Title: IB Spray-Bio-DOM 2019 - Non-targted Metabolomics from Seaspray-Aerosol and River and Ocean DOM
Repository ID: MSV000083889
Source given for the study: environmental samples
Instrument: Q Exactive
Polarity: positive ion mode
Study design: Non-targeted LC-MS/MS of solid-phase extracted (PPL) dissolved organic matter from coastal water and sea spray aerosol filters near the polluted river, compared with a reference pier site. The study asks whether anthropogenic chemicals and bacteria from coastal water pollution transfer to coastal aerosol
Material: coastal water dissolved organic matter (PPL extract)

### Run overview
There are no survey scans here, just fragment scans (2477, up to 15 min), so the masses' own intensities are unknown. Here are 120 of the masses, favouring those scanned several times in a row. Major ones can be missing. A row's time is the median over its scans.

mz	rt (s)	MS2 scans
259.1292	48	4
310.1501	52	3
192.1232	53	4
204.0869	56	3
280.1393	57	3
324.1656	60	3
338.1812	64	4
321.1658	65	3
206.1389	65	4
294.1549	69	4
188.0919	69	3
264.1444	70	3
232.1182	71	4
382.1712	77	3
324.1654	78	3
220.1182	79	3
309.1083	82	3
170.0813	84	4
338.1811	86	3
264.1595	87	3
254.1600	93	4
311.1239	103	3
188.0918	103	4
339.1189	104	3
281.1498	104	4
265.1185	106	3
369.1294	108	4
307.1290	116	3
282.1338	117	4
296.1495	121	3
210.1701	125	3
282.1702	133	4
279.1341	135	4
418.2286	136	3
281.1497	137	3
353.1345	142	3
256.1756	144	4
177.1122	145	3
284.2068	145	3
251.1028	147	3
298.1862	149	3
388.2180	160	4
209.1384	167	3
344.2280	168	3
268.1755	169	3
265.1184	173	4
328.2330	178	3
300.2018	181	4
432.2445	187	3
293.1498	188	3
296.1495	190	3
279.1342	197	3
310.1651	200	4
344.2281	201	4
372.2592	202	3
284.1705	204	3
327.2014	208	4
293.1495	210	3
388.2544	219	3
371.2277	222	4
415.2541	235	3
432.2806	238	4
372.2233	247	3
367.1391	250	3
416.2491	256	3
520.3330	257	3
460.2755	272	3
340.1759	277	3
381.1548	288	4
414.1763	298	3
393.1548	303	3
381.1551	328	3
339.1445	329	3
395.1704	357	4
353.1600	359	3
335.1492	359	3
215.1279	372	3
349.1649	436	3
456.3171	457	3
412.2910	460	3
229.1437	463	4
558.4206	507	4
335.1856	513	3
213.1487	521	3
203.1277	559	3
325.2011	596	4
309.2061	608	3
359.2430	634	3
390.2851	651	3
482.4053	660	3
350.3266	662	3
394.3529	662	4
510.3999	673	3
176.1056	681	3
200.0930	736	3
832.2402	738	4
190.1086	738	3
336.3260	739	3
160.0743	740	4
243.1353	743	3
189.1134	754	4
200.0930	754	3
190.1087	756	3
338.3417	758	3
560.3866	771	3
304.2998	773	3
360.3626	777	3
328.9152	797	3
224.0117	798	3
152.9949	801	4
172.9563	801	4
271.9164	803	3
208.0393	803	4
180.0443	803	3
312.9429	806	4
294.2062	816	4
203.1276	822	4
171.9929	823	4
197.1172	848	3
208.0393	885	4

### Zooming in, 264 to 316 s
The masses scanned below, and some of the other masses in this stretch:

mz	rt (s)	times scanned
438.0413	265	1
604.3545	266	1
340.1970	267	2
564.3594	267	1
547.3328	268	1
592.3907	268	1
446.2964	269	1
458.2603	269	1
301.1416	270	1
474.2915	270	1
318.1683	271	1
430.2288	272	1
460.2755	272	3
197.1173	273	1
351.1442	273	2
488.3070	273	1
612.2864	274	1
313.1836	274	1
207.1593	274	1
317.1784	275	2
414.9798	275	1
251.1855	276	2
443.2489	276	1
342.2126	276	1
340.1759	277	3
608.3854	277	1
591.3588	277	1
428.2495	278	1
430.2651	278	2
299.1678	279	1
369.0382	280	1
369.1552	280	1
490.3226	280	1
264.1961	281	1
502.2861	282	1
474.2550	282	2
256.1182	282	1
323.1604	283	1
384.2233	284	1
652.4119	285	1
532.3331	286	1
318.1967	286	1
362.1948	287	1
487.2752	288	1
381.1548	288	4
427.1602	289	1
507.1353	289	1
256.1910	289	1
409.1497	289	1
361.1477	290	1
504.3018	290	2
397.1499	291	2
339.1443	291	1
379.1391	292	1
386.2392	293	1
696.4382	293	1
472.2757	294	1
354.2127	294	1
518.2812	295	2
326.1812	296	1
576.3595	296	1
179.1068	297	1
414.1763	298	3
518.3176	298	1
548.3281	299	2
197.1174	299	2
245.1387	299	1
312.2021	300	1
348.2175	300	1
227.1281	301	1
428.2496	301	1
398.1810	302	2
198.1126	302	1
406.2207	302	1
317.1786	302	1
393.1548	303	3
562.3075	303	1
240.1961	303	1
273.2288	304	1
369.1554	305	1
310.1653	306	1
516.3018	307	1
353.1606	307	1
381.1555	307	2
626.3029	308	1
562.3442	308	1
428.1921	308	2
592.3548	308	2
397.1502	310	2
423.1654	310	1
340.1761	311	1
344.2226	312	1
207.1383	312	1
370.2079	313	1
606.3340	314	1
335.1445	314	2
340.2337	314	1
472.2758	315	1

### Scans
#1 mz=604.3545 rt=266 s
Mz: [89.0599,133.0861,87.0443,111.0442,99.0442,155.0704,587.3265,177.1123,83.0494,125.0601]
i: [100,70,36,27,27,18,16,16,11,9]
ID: Ion C26H54NO14+, likely [M+NH4]+ of C26H50O14; structure open. (p = 0.96)

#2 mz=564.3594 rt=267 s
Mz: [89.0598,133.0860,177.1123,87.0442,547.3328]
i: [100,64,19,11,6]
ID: Assigned ions: 133.0860 C6H13O3+, 89.0598 C4H9O2+. [M+NH4]+, C24H50O13, OCCOCCOCCOCCOCCOCCOCCOCCOCCOCCOCCOCCO, dodecaethylene glycol [level 2] A positional isomer or stereoisomer could give the same spectrum. (Organic oxygen compounds / Organooxygen compounds)

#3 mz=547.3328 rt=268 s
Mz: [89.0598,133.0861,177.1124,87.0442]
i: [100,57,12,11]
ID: Comes out with scan 2, and together they fit one molecule, C24H50O13, as [M+NH4]+ there and [M+H]+ here. Likely dodecaethylene glycol, OCCOCCOCCOCCOCCOCCOCCOCCOCCOCCOCCOCCO (C24H50O13, [M+H]+). (p = 0.84). Class: Organooxygen compounds.
Chance of each structure for C24H50O13 [M+H]+:
  dodecaethylene glycol, OCCOCCOCCOCCOCCOCCOCCOCCOCCOCCOCCOCCO (0.84)
  something else (0.16)

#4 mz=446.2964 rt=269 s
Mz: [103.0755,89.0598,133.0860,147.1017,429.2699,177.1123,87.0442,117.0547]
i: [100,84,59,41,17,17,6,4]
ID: Fragments: 133.0860 C6H13O3+, 103.0755 C5H11O2+, 89.0598 C4H9O2+. Ion C19H44NO10+, likely [M+NH4]+ of C19H40O10; structure open. (p = 0.97). Class: Organooxygen compounds.
Chance of each structure for C19H40O10 [M+NH4]+:
  nonaethylene glycol monomethyl ether, COCCOCCOCCOCCOCCOCCOCCOCCOCCO (0.50)
  something else (0.50)

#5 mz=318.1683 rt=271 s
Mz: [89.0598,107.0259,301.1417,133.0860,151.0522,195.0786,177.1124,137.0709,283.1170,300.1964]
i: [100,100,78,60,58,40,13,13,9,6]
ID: Peaks explained: 107.0259 C4H8ClO+, 89.0598 C4H9O2+. [M+NH4]+ of C12H25ClO6; best candidate, uncertain: OCCOCCOCCOCCOCCOCCCl. (p = 0.55).
Chance of each structure for C12H25ClO6 [M+NH4]+:
  OCCOCCOCCOCCOCCOCCCl (0.55)
  something else (0.45)

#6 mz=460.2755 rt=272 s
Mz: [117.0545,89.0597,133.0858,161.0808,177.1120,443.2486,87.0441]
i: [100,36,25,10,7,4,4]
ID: Likely COC(=O)COCCOCCOCCOCCOCCOCCOCCOCCO (C19H38O11, [M+NH4]+). (p = 0.74). Class: Carboxylic acids and derivatives.
Chance of each structure for C19H38O11 [M+NH4]+:
  COC(=O)COCCOCCOCCOCCOCCOCCOCCOCCO (0.74)
  O=C(O)CCOCCOCCOCCOCCOCCOCCOCCOCCO (0.05)
  something else (0.21)

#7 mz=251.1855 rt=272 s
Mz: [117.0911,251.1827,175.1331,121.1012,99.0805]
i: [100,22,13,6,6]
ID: Ion C12H27O5+, likely [M+H]+ of C12H26O5; structure open. (p = 0.99) Class: Organooxygen compounds.

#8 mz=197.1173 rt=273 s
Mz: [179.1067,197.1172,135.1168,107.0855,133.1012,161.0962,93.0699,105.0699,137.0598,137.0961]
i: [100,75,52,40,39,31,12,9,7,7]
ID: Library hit: Loliolide; C11H16O3; [M+H]+; CC1(C)CC(O)CC2(C)OC(=O)C=C12. Stereochemistry is not determined. Belongs to Organoheterocyclic compounds > Benzofurans.

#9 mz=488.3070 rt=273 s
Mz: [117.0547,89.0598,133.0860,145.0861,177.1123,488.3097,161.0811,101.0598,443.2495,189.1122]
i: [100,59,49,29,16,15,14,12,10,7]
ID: Fragment formulas: 177.1123 C8H17O4+, 161.0811 C7H13O4+, 145.0861 C7H13O3+, 133.0860 C6H13O3+, 117.0547 C5H9O3+, 89.0598 C4H9O2+. Ion C21H46NO11+, likely [M+NH4]+ of C21H42O11; structure open. (p = 0.96). Class: Carboxylic acids and derivatives.
Chance of each structure for C21H42O11 [M+NH4]+:
  CCOCCOCCOCCOCCOCCOCCOCCOCCOCC(=O)OC (0.40)
  CCOC(=O)CCOCCOCCOCCOCCOCCOCCOCCOCCO (0.25)
  something else (0.35)

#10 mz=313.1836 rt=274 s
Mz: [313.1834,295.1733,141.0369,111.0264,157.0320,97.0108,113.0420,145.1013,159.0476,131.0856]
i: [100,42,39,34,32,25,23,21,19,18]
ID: Fragments: 295.1733 C17H27O2S+, 141.0369 C7H9OS+, 111.0264 C6H7S+. Ion formula probably C17H29O3S+. (p = 0.85)

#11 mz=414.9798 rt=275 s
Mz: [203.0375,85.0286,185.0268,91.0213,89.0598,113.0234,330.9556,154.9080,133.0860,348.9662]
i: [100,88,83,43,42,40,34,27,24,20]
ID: By mass alone: 133.0860 C6H13O3+, 113.0234 C5H5O3+, 89.0598 C4H9O2+, 85.0286 C4H5O2+. Possible markers: 133.0860 (polyethylene glycol unit), 89.0598 (polyethylene glycol unit).

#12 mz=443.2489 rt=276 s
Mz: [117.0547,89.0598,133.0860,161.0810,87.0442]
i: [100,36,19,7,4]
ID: Elutes with scan 6, and together they fit one molecule, C19H38O11, as [M+NH4]+ there and [M+H]+ here. So this ion is probably C19H39O11+.
Chance of each structure for C19H38O11 [M+H]+:
  COC(=O)COCCOCCOCCOCCOCCOCCOCCOCCO (0.43)
  O=C(O)CCOCCOCCOCCOCCOCCOCCOCCOCCO (0.10)
  something else (0.47)

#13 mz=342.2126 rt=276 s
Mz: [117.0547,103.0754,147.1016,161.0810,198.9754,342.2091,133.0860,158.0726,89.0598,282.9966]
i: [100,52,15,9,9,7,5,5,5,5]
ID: Assigned ions: 161.0810 C7H13O4+, 147.1016 C7H15O3+, 117.0547 C5H9O3+, 103.0754 C5H11O2+. [M+NH4]+ of C14H28O8; best candidate, uncertain: COCCOCCOCCOCCOCCOCC(=O)OC. (p = 0.61). Class: Carboxylic acids and derivatives.
Chance of each structure for C14H28O8 [M+NH4]+:
  COCCOCCOCCOCCOCCOCC(=O)OC (0.61)
  something else (0.39)

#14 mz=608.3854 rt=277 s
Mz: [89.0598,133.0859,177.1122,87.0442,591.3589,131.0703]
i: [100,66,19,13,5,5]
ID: Tentative: HO-PEG13-OH (C26H54O14, [M+NH4]+), OCCOCCOCCOCCOCCOCCOCCOCCOCCOCCOCCOCCOCCO, or a close isomer.

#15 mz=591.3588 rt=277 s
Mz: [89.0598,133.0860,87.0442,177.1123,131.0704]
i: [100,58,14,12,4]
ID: Comes out with scan 14, and together they fit one molecule, C26H54O14, as [M+NH4]+ there and [M+H]+ here. [M+H]+, C26H54O14, OCCOCCOCCOCCOCCOCCOCCOCCOCCOCCOCCOCCOCCO, HO-PEG13-OH [level 2]

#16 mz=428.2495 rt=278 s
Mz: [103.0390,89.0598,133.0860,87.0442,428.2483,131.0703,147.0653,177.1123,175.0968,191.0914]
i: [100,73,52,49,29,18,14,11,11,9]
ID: Fragment formulas: 133.0860 C6H13O3+, 103.0390 C4H7O3+, 89.0598 C4H9O2+, 87.0442 C4H7O2+. Ion C18H38NO10+, likely [M+NH4]+ of C18H34O10; structure open. (p = 0.87).
Chance of each structure for C18H34O10 [M+NH4]+:
  O=C1COCCOCCOCCOCCOCCOCCOCCOCCO1 (in silico) (0.19)
  something else (0.81)

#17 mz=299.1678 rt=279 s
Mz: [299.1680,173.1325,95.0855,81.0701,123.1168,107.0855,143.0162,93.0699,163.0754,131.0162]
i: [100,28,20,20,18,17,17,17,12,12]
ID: Ion formula probably C16H27O3S+. This scan alone may not settle the call. (p = 0.74)

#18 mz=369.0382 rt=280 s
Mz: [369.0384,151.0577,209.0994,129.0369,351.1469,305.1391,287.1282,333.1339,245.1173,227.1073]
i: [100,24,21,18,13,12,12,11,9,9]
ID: Candidate ion formulas, none certain: C16H18O4PS2+, score 0.34.

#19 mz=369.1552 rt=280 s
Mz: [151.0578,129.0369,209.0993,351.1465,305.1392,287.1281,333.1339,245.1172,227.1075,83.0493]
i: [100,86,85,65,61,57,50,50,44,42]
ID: Ion C18H25O8+, likely [M+H]+ of C18H24O8; structure open. This scan alone may not settle the call. (p = 0.86)

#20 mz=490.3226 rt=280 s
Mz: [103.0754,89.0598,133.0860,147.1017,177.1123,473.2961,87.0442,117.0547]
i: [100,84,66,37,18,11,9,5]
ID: Likely COCCOCCOCCOCCOCCOCCOCCOCCOCCOCCO (C21H44O11, [M+NH4]+). (p = 0.74). Class: Organooxygen compounds.
Chance of each structure for C21H44O11 [M+NH4]+:
  COCCOCCOCCOCCOCCOCCOCCOCCOCCOCCO (0.74)
  something else (0.26)

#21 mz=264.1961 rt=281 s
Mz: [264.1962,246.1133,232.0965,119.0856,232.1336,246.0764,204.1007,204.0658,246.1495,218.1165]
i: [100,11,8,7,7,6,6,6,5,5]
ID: The ion is C16H26NO2+.

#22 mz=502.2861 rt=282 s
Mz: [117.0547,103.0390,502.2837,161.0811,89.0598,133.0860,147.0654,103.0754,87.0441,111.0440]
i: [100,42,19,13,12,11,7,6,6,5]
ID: Ion C21H44NO12+, likely [M+NH4]+ of C21H40O12; structure open. (p = 0.94). Class: Carboxylic acids and derivatives.
Chance of each structure for C21H40O12 [M+NH4]+:
  COC(=O)CCOCCOCCOCCOCCOCCOCCOCCOCC(=O)OC (0.12)
  CCOC(=O)COCCOCCOCCOCCOCCOCCOCCOCC(=O)OC (in silico) (0.11)
  COC(=O)CCOCCOCCOCCOCCOCCOCCOCCOCCC(=O)O (0.06)
  CCOC(=O)CCOCCOCCOCCOCCOCCOCCOCCOCC(=O)O (0.04)
  something else (0.67)

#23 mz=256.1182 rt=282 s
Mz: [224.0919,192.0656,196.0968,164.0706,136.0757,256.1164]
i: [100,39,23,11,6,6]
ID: The ion is C12H18NO5+. (p = 1.00)

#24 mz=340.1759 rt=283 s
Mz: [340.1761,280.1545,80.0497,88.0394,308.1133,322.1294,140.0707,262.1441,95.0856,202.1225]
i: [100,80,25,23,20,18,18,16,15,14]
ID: Ion C17H26NO6+, likely [M+H]+ of C17H25NO6; structure open. (p = 0.85) Class: Carboxylic acids and derivatives.

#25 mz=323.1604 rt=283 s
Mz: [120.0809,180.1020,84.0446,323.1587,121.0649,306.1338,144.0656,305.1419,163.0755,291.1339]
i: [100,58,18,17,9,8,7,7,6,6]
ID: Ion C16H23N2O5+, likely [M+H]+ of C16H22N2O5; structure open. (p = 0.97). Class: Carboxylic acids and derivatives.
Chance of each structure for C16H22N2O5 [M+H]+:
  COC(=O)C(N)CCC(=O)NC(Cc1ccccc1)C(=O)OC (in silico) (0.19)
  something else (0.81)

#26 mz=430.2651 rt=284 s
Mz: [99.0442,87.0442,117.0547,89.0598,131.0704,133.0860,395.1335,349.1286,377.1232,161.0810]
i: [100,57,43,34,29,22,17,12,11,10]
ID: [M+NH4]+ of C18H36O10; a weak lead is COC(=O)CCOCCOCCOCCOCCOCCOCCOCCO or something close to it. (p = 0.51).
Chance of each structure for C18H36O10 [M+NH4]+:
  COC(=O)CCOCCOCCOCCOCCOCCOCCOCCO (0.27)
  something else (0.73)

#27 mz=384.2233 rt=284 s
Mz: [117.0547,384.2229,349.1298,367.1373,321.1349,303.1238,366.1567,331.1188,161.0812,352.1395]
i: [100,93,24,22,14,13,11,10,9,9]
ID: Ion C16H34NO9+, likely [M+NH4]+ of C16H30O9; structure open. (p = 0.79)

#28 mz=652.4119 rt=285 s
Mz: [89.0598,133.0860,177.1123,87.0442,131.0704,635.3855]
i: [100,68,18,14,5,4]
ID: Peaks explained: 635.3855 C28H59O15+, 177.1123 C8H17O4+, 133.0860 C6H13O3+, 131.0704 C6H11O3+, 89.0598 C4H9O2+, 87.0442 C4H7O2+. C28H58O15, [M+NH4]+: HO-PEG14-OH or an isomer (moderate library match). OCCOCCOCCOCCOCCOCCOCCOCCOCCOCCOCCOCCOCCOCCO

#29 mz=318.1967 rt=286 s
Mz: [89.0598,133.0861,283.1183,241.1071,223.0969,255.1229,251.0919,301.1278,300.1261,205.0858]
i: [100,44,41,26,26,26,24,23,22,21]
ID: By mass alone: 89.0598 C4H9O2+. Possible markers: 89.0598 (polyethylene glycol unit).

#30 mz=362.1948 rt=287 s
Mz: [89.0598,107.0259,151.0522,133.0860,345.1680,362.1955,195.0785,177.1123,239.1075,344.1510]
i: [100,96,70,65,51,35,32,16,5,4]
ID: [M+NH4]+ of C14H29ClO7; best candidate, uncertain: OCCOCCOCCOCCOCCOCCOCCCl. (p = 0.62). Class: Organooxygen compounds.
Chance of each structure for C14H29ClO7 [M+NH4]+:
  OCCOCCOCCOCCOCCOCCOCCCl (0.62)
  something else (0.38)

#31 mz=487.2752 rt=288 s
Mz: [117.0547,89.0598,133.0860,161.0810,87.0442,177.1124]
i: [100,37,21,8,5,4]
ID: Assigned ions: 133.0860 C6H13O3+, 117.0547 C5H9O3+, 89.0598 C4H9O2+. [M+H]+ of C21H42O12; best candidate, uncertain: COC(=O)COCCOCCOCCOCCOCCOCCOCCOCCOCCO. (p = 0.63). Class: Carboxylic acids and derivatives.
Chance of each structure for C21H42O12 [M+H]+:
  COC(=O)COCCOCCOCCOCCOCCOCCOCCOCCOCCO (0.63)
  O=C(O)CCOCCOCCOCCOCCOCCOCCOCCOCCOCCO (0.07)
  something else (0.30)

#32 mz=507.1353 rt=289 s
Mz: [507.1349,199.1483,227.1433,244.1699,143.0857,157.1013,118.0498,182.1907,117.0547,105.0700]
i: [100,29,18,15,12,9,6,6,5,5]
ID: Candidate ion formulas, none certain: C17H29N2NaO12P+, score 0.08. By mass alone: 157.1013 C12H13+, 143.0857 C11H11+, 118.0498 C4H8NO3+, 117.0547 C5H9O3+, 105.0700 C8H9+.

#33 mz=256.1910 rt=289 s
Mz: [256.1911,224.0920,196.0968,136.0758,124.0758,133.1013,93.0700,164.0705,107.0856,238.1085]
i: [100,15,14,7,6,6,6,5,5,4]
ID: Ion formula probably C14H26NO3+. This scan alone may not settle the call. (p = 0.80)

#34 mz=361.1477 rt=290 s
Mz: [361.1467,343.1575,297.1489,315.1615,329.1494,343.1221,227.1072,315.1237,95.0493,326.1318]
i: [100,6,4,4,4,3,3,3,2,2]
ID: Ion formula probably C14H26NaO9+. This ion alone may not settle the call.

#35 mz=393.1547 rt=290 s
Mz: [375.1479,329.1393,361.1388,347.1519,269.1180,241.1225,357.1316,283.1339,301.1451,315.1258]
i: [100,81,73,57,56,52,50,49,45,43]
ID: Mass differences fit CH2O2 + H2O to 329.1393.

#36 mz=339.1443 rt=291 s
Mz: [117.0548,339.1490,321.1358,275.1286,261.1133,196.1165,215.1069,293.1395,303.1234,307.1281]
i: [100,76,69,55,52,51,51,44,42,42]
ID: Mass differences fit 2 H2O to 303.1234, CH2O2 to 293.1395, CH2O2 + H2O to 275.1286. By mass alone: 117.0548 C5H9O3+.

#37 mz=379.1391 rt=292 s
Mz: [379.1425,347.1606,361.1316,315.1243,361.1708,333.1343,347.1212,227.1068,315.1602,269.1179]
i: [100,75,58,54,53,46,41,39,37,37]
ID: Fragments: 333.1343 C18H21O6+, 269.1179 C17H17O3+, 227.1068 C15H15O2+. The ion is C19H23O8+. (p = 0.98)

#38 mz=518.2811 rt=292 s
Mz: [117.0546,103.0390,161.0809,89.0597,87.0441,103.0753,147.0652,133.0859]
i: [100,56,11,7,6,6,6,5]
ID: Fragment formulas: 161.0809 C7H13O4+, 117.0546 C5H9O3+, 103.0390 C4H7O3+, 89.0597 C4H9O2+. [M+NH4]+ of C21H40O13; best candidate, uncertain: COC(=O)COCCOCCOCCOCCOCCOCCOCCOCCOCC(=O)O. (p = 0.67). Class: Carboxylic acids and derivatives.
Chance of each structure for C21H40O13 [M+NH4]+:
  COC(=O)COCCOCCOCCOCCOCCOCCOCCOCCOCC(=O)O (0.67)
  something else (0.33)

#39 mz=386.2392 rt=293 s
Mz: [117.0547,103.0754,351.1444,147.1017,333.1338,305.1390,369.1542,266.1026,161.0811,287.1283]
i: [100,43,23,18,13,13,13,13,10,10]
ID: Fragments: 117.0547 C5H9O3+, 103.0754 C5H11O2+. [M+NH4]+ of C16H32O9; a weak lead is COCCOCCOCCOCCOCCOCCOCC(=O)OC or something close to it. (p = 0.50). Class: Carboxylic acids and derivatives.
Chance of each structure for C16H32O9 [M+NH4]+:
  COCCOCCOCCOCCOCCOCCOCC(=O)OC (0.35)
  COCCOCCOCCOCCOCCOCCOCCC(=O)O (0.05)
  something else (0.60)

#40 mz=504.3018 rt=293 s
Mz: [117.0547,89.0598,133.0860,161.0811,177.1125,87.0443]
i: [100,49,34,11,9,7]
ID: Elutes with scan 31, and the two masses fit one molecule, C21H42O12, as [M+H]+ there and [M+NH4]+ here. Likely COC(=O)COCCOCCOCCOCCOCCOCCOCCOCCOCCO (C21H42O12, [M+NH4]+). (p = 0.77). Class: Carboxylic acids and derivatives.
Chance of each structure for C21H42O12 [M+NH4]+:
  COC(=O)COCCOCCOCCOCCOCCOCCOCCOCCOCCO (0.77)
  something else (0.23)

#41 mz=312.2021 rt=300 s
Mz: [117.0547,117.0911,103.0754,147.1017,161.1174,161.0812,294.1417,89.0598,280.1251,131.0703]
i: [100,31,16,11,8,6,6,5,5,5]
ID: Fragment formulas: 147.1017 C7H15O3+, 117.0911 C6H13O2+, 117.0547 C5H9O3+, 103.0754 C5H11O2+. Ion C13H30NO7+, likely [M+NH4]+ of C13H26O7; structure open. (p = 0.96). Class: Carboxylic acids and derivatives.
Chance of each structure for C13H26O7 [M+NH4]+:
  CCOCCOCCOCCOCCOCC(=O)OC (0.23)
  CCOC(=O)COCCOCCOCCOCCOC (0.06)
  something else (0.71)

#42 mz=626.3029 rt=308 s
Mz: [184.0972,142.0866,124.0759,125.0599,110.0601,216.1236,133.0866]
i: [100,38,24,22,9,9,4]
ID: Candidate ion formulas, none certain: C27H48NO15+, score 0.88. Under C27H48NO15+: peaks explained: 216.1236 C10H18NO4+, 184.0972 C9H14NO3+, 125.0599 C7H9O2+.

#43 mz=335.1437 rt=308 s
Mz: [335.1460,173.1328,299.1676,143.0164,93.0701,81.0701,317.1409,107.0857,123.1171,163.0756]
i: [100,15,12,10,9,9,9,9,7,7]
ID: Mass differences fit HCl to 299.1676. By mass alone: 173.1328 C13H17+, 123.1171 C9H15+, 107.0857 C8H11+, 93.0701 C7H9+, 81.0701 C6H9+.

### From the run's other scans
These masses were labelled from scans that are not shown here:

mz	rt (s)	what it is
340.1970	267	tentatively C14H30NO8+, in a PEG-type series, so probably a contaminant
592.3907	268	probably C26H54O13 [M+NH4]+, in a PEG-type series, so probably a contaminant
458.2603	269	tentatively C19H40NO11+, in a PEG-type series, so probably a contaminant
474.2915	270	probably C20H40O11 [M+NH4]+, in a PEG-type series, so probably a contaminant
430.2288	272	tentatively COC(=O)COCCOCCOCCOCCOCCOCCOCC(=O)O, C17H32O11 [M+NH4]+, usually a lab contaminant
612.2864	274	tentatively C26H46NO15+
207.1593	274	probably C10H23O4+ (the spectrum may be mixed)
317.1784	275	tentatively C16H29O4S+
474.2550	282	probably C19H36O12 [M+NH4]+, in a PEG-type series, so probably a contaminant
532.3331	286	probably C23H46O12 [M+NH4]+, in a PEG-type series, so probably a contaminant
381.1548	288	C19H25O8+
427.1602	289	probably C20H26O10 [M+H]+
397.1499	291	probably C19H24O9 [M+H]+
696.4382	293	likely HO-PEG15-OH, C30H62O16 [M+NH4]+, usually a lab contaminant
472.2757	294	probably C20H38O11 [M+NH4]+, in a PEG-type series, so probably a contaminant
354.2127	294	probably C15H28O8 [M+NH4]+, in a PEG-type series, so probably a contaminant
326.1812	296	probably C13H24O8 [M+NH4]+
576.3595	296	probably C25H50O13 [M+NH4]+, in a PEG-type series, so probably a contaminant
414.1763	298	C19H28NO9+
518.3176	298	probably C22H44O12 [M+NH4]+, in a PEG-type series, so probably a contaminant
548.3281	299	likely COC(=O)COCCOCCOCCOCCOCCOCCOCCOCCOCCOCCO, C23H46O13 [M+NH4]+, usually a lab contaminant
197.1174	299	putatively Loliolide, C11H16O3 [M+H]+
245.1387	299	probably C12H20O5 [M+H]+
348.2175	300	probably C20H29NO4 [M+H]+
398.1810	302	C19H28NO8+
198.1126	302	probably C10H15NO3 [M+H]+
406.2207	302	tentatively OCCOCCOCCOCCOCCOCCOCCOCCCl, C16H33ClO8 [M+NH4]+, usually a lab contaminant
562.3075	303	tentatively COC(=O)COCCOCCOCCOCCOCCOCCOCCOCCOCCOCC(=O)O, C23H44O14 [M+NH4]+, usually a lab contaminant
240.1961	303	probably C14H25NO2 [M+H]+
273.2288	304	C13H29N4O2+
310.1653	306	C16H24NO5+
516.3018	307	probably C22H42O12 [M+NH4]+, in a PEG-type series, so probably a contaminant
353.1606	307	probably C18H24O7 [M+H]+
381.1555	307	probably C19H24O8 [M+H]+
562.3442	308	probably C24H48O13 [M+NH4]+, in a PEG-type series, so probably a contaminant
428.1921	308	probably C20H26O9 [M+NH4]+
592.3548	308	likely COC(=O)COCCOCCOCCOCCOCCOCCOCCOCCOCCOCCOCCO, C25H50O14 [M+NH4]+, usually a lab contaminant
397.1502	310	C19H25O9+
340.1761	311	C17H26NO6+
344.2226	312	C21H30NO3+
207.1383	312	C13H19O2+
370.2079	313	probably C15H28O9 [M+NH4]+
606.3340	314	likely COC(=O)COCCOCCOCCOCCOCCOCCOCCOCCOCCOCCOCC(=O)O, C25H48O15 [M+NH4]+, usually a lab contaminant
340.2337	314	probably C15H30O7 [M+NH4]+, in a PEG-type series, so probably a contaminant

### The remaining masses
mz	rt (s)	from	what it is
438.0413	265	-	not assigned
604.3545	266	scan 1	probably C26H50O14 [M+NH4]+, in a PEG-type series, so probably a contaminant
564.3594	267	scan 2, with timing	probably [M+NH4]+ of the molecule that gives 547.3328 (likely dodecaethylene glycol), usually a lab contaminant
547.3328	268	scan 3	likely dodecaethylene glycol, C24H50O13 [M+H]+, usually a lab contaminant
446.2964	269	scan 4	probably C19H40O10 [M+NH4]+, in a PEG-type series, so probably a contaminant
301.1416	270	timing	probably [M+H]+ of the molecule that gives 318.1683 (tentatively OCCOCCOCCOCCOCCOCCCl), usually a lab contaminant
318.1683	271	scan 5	tentatively OCCOCCOCCOCCOCCOCCCl, C12H25ClO6 [M+NH4]+, usually a lab contaminant
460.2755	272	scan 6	likely COC(=O)COCCOCCOCCOCCOCCOCCOCCOCCO, C19H38O11 [M+NH4]+, usually a lab contaminant
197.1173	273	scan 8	putatively Loliolide, C11H16O3 [M+H]+
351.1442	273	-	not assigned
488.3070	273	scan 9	probably C21H42O11 [M+NH4]+, in a PEG-type series, so probably a contaminant
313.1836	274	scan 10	tentatively C17H29O3S+
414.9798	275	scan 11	not assigned
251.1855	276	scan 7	probably C12H26O5 [M+H]+
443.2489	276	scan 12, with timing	probably [M+H]+ of the molecule that gives 460.2755 (likely COC(=O)COCCOCCOCCOCCOCCOCCOCCOCCO), usually a lab contaminant
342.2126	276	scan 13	tentatively COCCOCCOCCOCCOCCOCC(=O)OC, C14H28O8 [M+NH4]+, usually a lab contaminant
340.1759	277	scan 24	probably C17H25NO6 [M+H]+
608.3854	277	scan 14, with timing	probably [M+NH4]+ of the molecule that gives 591.3588 (putatively HO-PEG13-OH), usually a lab contaminant
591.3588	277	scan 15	putatively HO-PEG13-OH, C26H54O14 [M+H]+, usually a lab contaminant
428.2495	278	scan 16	probably C18H34O10 [M+NH4]+, in a PEG-type series, so probably a contaminant
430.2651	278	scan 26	tentatively COC(=O)CCOCCOCCOCCOCCOCCOCCOCCO or an isomer, C18H36O10 [M+NH4]+, usually a lab contaminant
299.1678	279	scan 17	tentatively C16H27O3S+
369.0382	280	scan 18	not assigned
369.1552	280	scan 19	probably C18H24O8 [M+H]+
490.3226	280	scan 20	likely COCCOCCOCCOCCOCCOCCOCCOCCOCCOCCO, C21H44O11 [M+NH4]+, usually a lab contaminant
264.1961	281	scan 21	probably C16H26NO2+
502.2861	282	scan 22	probably C21H40O12 [M+NH4]+, in a PEG-type series, so probably a contaminant
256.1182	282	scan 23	C12H18NO5+
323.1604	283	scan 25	probably C16H22N2O5 [M+H]+
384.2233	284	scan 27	probably C16H30O9 [M+NH4]+, in a PEG-type series, so probably a contaminant
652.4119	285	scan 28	tentatively HO-PEG14-OH or an isomer, C28H58O15 [M+NH4]+, usually a lab contaminant
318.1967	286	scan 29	not assigned
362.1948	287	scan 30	tentatively OCCOCCOCCOCCOCCOCCOCCCl, C14H29ClO7 [M+NH4]+, usually a lab contaminant
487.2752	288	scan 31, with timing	probably [M+H]+ of the molecule that gives 504.3018 (likely COC(=O)COCCOCCOCCOCCOCCOCCOCCOCCOCCO), usually a lab contaminant
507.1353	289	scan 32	not assigned
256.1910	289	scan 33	tentatively C14H26NO3+
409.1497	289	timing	probably [M+H-H2O]+ of the molecule that gives 427.1602 (C20H26O10)
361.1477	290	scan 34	tentatively C14H26NaO9+
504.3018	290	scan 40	likely COC(=O)COCCOCCOCCOCCOCCOCCOCCOCCOCCO, C21H42O12 [M+NH4]+, usually a lab contaminant
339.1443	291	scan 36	not assigned
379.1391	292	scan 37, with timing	probably [M+H-H2O]+ of the molecule that gives 397.1499 (C19H24O9)
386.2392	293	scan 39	tentatively COCCOCCOCCOCCOCCOCCOCC(=O)OC or an isomer, C16H32O9 [M+NH4]+, usually a lab contaminant
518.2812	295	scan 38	tentatively COC(=O)COCCOCCOCCOCCOCCOCCOCCOCCOCC(=O)O, C21H40O13 [M+NH4]+, usually a lab contaminant
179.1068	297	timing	probably [M+H-H2O]+ of the molecule that gives 197.1174 (putatively Loliolide)
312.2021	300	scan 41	probably C13H26O7 [M+NH4]+
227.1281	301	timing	probably [M+H-H2O]+ of the molecule that gives 245.1387 (C12H20O5)
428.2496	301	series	likely an ethoxylated polymer, one of a series with steps of C2H4O
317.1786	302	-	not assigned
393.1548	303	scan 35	not assigned
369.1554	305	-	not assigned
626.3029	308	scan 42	not assigned
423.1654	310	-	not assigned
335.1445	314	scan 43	not assigned
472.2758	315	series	likely an ethoxylated polymer, one of a series with steps of C2H4O

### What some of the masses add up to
- At 268 s, 2 masses probably come from one molecule, likely dodecaethylene glycol (C24H50O13), usually a lab contaminant: 547.3328 [M+H]+ and 564.3594 [M+NH4]+.
- At 271 s, 2 masses probably come from one molecule, tentatively OCCOCCOCCOCCOCCOCCCl (C12H25ClO6), usually a lab contaminant: 318.1683 [M+NH4]+ and 301.1416 [M+H]+.
- At 272 s, 2 masses probably come from one molecule, likely COC(=O)COCCOCCOCCOCCOCCOCCOCCOCCO (C19H38O11), usually a lab contaminant: 460.2755 [M+NH4]+ and 443.2489 [M+H]+.
- At 277 s, 2 masses probably come from one molecule, putatively HO-PEG13-OH (C26H54O14), usually a lab contaminant: 591.3588 [M+H]+ and 608.3854 [M+NH4]+.
- At 289 s, 2 masses probably come from one molecule, C20H26O10: 427.1602 [M+H]+ and 409.1497 [M+H-H2O]+.
- At 290 s, 2 masses probably come from one molecule, likely COC(=O)COCCOCCOCCOCCOCCOCCOCCOCCOCCO (C21H42O12), usually a lab contaminant: 504.3018 [M+NH4]+ and 487.2752 [M+H]+.
- At 291 s, 2 masses probably come from one molecule, C19H24O9: 397.1499 [M+H]+ and 379.1391 [M+H-H2O]+.
- At 299 s, 2 masses probably come from one molecule, putatively Loliolide (C11H16O3): 197.1174 [M+H]+ and 179.1068 [M+H-H2O]+.
- At 299 s, 2 masses probably come from one molecule, C12H20O5: 245.1387 [M+H]+ and 227.1281 [M+H-H2O]+.